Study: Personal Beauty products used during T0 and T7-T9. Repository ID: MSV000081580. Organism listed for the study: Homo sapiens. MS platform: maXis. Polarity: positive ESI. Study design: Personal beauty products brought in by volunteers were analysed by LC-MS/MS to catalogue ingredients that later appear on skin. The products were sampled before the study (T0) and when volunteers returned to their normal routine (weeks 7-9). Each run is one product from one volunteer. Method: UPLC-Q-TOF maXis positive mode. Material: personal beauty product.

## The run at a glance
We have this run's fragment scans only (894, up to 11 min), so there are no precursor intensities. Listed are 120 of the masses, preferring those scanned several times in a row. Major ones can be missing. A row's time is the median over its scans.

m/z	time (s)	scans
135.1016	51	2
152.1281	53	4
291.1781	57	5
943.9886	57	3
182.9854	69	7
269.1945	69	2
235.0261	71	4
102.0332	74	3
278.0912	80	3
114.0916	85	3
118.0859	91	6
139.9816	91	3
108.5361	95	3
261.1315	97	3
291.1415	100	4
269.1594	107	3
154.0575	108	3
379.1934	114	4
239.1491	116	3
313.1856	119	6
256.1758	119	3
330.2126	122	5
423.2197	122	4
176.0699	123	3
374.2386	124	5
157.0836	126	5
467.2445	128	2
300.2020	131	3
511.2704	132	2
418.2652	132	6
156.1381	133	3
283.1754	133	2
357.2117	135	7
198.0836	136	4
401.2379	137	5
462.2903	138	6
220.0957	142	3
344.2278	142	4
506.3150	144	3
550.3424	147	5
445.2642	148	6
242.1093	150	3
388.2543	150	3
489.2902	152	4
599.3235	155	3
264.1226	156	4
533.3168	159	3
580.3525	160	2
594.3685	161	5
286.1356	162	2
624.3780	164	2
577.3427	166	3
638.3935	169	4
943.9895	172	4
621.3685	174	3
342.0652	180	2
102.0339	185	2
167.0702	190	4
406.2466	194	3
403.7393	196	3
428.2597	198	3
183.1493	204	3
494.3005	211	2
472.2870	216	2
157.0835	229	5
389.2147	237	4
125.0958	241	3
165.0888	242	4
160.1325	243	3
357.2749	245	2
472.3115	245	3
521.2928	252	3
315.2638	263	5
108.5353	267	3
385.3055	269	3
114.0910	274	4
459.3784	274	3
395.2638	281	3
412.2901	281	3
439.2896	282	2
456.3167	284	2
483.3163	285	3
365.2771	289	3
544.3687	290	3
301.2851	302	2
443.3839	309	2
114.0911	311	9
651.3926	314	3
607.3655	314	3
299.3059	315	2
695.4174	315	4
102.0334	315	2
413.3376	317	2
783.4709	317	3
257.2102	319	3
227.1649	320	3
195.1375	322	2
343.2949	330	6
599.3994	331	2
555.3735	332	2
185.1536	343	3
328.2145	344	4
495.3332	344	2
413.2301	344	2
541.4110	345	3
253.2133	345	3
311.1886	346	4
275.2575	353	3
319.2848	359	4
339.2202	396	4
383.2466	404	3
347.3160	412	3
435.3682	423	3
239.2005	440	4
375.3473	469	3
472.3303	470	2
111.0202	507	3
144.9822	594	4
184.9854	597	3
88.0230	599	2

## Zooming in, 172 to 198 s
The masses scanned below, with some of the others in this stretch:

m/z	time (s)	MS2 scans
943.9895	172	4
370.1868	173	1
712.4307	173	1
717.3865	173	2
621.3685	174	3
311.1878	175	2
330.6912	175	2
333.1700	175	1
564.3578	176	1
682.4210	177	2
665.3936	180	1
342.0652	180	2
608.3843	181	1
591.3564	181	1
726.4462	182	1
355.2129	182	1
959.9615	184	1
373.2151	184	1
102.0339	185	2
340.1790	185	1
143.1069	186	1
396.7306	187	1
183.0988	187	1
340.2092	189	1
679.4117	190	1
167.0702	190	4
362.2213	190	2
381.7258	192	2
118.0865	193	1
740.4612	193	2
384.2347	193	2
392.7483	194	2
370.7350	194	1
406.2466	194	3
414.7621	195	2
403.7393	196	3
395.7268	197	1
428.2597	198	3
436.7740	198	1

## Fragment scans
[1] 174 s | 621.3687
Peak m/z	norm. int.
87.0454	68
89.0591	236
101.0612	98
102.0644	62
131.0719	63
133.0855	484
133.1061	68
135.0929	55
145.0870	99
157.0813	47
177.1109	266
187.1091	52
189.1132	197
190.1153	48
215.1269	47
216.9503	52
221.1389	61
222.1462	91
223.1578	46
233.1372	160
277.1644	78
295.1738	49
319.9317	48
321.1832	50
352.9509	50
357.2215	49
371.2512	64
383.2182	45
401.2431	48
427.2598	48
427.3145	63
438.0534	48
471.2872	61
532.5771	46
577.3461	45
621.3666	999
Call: Low-mass fragments fit 89.0591 C4H9O2+, 87.0454 C4H7O2+.

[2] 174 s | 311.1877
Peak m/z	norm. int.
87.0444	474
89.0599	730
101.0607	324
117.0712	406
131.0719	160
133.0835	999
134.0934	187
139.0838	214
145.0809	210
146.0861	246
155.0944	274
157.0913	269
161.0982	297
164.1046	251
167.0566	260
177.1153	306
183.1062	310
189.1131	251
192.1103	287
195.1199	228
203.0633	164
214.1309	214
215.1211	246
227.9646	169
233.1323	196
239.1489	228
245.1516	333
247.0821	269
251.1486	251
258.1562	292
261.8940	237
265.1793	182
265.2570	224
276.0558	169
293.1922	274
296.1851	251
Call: Low-mass fragments fit 101.0607 C5H9O2+, 89.0599 C4H9O2+, 87.0444 C4H7O2+.

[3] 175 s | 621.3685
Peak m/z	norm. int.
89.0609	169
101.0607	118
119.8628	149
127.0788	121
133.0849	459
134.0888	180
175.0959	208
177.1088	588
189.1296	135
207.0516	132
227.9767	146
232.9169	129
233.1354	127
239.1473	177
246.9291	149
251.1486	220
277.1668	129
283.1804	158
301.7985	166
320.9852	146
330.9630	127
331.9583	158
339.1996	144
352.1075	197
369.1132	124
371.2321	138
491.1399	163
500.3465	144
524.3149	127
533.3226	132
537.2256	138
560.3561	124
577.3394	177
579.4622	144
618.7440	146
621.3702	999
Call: Low-mass fragments fit 101.0607 C5H9O2+, 89.0609 C4H9O2+.

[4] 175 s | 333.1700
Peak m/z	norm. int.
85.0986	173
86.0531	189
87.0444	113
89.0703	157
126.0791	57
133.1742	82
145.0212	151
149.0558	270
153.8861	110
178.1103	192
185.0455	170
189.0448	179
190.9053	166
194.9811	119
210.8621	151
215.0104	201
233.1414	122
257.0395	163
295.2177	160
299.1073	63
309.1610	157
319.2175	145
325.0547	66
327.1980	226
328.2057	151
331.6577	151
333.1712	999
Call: Low-mass fragments fit 89.0703 C3H9N2O+, 87.0444 C4H7O2+.

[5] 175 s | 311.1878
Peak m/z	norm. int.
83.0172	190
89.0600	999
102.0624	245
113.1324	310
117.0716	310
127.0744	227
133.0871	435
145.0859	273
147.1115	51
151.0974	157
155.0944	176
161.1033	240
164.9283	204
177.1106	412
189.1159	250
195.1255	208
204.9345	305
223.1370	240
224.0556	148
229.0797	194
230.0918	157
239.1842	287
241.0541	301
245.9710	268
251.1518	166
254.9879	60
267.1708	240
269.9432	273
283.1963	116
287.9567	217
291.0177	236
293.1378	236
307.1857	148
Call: Low-mass fragments fit 113.1324 C8H17+, 89.0600 C4H9O2+.

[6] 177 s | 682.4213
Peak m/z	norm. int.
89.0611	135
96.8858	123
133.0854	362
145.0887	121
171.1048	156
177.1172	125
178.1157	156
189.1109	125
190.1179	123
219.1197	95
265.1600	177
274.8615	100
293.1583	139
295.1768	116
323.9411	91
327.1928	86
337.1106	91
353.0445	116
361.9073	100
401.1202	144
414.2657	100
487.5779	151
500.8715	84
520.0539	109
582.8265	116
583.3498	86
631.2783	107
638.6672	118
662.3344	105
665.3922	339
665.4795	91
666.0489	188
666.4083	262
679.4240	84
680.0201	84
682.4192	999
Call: Ion formula probably C29H64NO16+. The call may need more than this one scan.

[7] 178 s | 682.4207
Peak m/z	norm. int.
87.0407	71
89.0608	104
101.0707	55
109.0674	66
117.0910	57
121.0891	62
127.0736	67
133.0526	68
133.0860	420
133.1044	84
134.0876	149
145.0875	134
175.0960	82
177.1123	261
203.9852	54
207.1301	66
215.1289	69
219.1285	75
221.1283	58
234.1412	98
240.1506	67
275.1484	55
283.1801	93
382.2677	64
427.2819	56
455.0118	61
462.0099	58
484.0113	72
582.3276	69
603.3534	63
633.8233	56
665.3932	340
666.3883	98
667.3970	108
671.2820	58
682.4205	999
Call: Ion formula probably C29H64NO16+. The call may need more than this one scan.
Assigned peaks:
682.4205 = C29H64NO16+ precursor
666.3883 = C28H60NO16+ loss of CH4
665.3932 = C29H61O16+ loss of NH3
603.3534 = C27H55O14+
275.1484 = C13H23O6+
215.1289 = C11H19O4+
177.1123 = C8H17O4+
175.0960 = C8H15O4+
133.0860 = C6H13O3+
117.0910 = C6H13O2+
89.0608 = C4H9O2+

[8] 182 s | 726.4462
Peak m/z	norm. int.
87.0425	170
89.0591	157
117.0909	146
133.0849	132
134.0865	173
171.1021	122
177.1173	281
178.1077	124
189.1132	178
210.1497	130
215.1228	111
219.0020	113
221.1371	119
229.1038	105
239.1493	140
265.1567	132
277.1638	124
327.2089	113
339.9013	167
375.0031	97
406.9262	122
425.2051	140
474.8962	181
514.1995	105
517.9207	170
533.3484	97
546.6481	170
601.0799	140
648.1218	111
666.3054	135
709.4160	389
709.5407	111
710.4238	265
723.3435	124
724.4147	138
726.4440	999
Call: Neutral losses: NH3 to 709.4160. Low-mass fragments fit 89.0591 C4H9O2+, 87.0425 C4H7O2+.

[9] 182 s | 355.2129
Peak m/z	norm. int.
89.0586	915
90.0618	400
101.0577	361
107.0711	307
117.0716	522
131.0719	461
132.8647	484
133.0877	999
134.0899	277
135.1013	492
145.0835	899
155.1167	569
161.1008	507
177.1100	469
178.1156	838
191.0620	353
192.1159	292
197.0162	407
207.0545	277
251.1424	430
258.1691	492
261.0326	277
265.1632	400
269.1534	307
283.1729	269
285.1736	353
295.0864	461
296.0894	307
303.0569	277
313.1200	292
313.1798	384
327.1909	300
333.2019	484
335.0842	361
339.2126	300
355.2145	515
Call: Low-mass fragments fit 135.1013 C6H15O3+, 89.0586 C4H9O2+.

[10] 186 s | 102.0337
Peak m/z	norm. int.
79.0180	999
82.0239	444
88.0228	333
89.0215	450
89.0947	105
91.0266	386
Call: Unknown.

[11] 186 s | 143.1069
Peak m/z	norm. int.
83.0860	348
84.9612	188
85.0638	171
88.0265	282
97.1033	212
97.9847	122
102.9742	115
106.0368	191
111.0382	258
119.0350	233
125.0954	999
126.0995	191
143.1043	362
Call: C8H15O2+; most likely C8H14O2 as [M+H]+. No structure assigned.

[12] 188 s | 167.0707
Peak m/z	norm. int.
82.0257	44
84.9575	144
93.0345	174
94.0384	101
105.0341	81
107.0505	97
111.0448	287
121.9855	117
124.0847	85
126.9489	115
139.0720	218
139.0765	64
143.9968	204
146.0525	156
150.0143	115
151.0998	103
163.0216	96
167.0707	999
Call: Ion formula probably C9H11O3+.

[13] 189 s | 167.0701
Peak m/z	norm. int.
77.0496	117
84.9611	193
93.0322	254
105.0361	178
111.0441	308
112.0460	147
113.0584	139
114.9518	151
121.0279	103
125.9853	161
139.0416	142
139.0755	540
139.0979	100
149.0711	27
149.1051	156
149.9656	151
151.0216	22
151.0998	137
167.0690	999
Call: C9H11O3+; most likely C9H10O3 as [M+H]+. No structure assigned.

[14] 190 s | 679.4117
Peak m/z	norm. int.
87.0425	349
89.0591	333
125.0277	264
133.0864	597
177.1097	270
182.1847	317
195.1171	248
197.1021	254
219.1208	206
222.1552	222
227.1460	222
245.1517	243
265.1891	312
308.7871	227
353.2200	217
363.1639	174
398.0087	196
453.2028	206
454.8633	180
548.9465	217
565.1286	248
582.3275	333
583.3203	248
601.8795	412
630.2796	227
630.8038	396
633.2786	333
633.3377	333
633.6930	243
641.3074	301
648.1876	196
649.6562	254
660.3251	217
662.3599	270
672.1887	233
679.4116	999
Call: Ion formula probably C30H63O16+. This scan alone may not settle the call. Much of the strong signal is not assigned to this ion.

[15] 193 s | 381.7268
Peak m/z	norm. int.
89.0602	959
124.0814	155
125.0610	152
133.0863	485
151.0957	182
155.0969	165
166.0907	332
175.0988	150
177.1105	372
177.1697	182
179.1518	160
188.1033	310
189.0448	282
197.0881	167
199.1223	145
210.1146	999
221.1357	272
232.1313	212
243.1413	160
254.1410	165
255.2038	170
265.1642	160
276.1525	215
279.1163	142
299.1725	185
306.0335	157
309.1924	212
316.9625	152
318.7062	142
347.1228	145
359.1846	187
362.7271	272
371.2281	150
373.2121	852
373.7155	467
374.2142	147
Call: Low-mass fragments fit 125.0610 C7H9O2+, 89.0602 C4H9O2+.

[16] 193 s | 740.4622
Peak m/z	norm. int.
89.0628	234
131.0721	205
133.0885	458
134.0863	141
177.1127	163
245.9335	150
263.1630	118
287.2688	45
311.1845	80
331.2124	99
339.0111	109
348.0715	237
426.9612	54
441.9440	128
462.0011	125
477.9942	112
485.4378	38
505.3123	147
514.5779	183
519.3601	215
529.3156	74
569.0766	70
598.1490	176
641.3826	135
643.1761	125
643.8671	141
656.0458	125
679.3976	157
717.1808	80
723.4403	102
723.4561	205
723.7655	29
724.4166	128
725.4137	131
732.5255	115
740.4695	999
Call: Ion formula probably C32H70NO17+. This scan alone may not settle the call.

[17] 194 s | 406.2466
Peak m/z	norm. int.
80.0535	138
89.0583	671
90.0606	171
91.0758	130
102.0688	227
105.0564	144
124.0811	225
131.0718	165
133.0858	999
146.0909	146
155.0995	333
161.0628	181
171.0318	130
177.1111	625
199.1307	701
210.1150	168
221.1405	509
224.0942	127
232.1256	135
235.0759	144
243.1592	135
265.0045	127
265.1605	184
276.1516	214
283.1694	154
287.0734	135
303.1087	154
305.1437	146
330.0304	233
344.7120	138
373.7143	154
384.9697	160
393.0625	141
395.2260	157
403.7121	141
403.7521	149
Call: Low-mass fragments fit 146.0909 C5H12N3O2+, 91.0758 C4H11O2+, 89.0583 C4H9O2+.

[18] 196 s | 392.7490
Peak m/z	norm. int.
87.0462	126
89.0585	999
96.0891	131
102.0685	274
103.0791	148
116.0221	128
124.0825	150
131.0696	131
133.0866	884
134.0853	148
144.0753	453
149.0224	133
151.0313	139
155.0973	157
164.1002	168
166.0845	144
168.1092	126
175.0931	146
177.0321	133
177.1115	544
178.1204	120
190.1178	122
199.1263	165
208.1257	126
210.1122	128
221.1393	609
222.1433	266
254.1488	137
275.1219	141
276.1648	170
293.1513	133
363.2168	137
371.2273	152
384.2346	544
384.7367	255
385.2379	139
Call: Low-mass fragments fit 144.0753 C5H10N3O2+, 89.0585 C4H9O2+.

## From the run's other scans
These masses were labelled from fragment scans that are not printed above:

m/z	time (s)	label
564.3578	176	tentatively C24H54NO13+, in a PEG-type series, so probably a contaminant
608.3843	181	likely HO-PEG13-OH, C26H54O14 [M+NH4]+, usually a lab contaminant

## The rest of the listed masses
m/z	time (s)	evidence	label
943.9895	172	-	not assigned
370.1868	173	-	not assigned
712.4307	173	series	likely a PEG-type polymer or detergent, in a series 44.026 Da apart in neutral mass
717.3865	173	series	likely a PEG-type polymer or detergent, in a series 44.026 Da apart in neutral mass
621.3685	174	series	likely a PEG-type polymer or detergent, in a series 44.026 Da apart in neutral mass
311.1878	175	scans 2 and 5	not assigned
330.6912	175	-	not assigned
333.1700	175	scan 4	not assigned
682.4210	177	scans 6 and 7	tentatively C29H64NO16+, in a PEG-type series, so probably a contaminant
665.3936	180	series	likely a PEG-type polymer or detergent, in a series 44.026 Da apart in neutral mass
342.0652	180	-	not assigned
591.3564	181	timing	probably [M+H]+ of the molecule that gives 608.3843 (likely HO-PEG13-OH), usually a lab contaminant
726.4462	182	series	likely a PEG-type polymer or detergent, in a series 44.026 Da apart in neutral mass
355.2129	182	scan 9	not assigned
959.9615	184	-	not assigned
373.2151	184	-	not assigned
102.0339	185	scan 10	not assigned
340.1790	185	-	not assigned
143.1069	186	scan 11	probably C8H14O2 [M+H]+
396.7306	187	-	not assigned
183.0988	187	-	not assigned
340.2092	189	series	likely a PEG-type polymer or detergent, in a series 44.026 Da apart in neutral mass
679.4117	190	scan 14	tentatively C30H63O16+ (the spectrum may be mixed)
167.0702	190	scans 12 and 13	probably C9H10O3 [M+H]+
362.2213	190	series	likely a PEG-type polymer or detergent, in a series 44.026 Da apart in neutral mass
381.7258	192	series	likely a PEG-type polymer or detergent, in a series 44.026 Da apart in neutral mass
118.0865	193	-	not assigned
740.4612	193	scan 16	tentatively C32H70NO17+
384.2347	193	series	likely a PEG-type polymer or detergent, in a series 44.026 Da apart in neutral mass
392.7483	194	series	likely a PEG-type polymer or detergent, in a series 44.026 Da apart in neutral mass
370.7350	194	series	likely a PEG-type polymer or detergent, in a series 44.026 Da apart in neutral mass
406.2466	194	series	likely a PEG-type polymer or detergent, in a series 44.026 Da apart in neutral mass
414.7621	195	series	likely a PEG-type polymer or detergent, in a series 44.026 Da apart in neutral mass
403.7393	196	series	likely a PEG-type polymer or detergent, in a series 44.026 Da apart in neutral mass
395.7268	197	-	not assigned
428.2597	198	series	likely a PEG-type polymer or detergent, in a series 44.026 Da apart in neutral mass
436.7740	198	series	likely a PEG-type polymer or detergent, in a series 44.026 Da apart in neutral mass

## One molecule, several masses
- At 181 s, 2 masses probably come from one molecule, likely HO-PEG13-OH (C26H54O14), usually a lab contaminant: 608.3843 [M+NH4]+ and 591.3564 [M+H]+.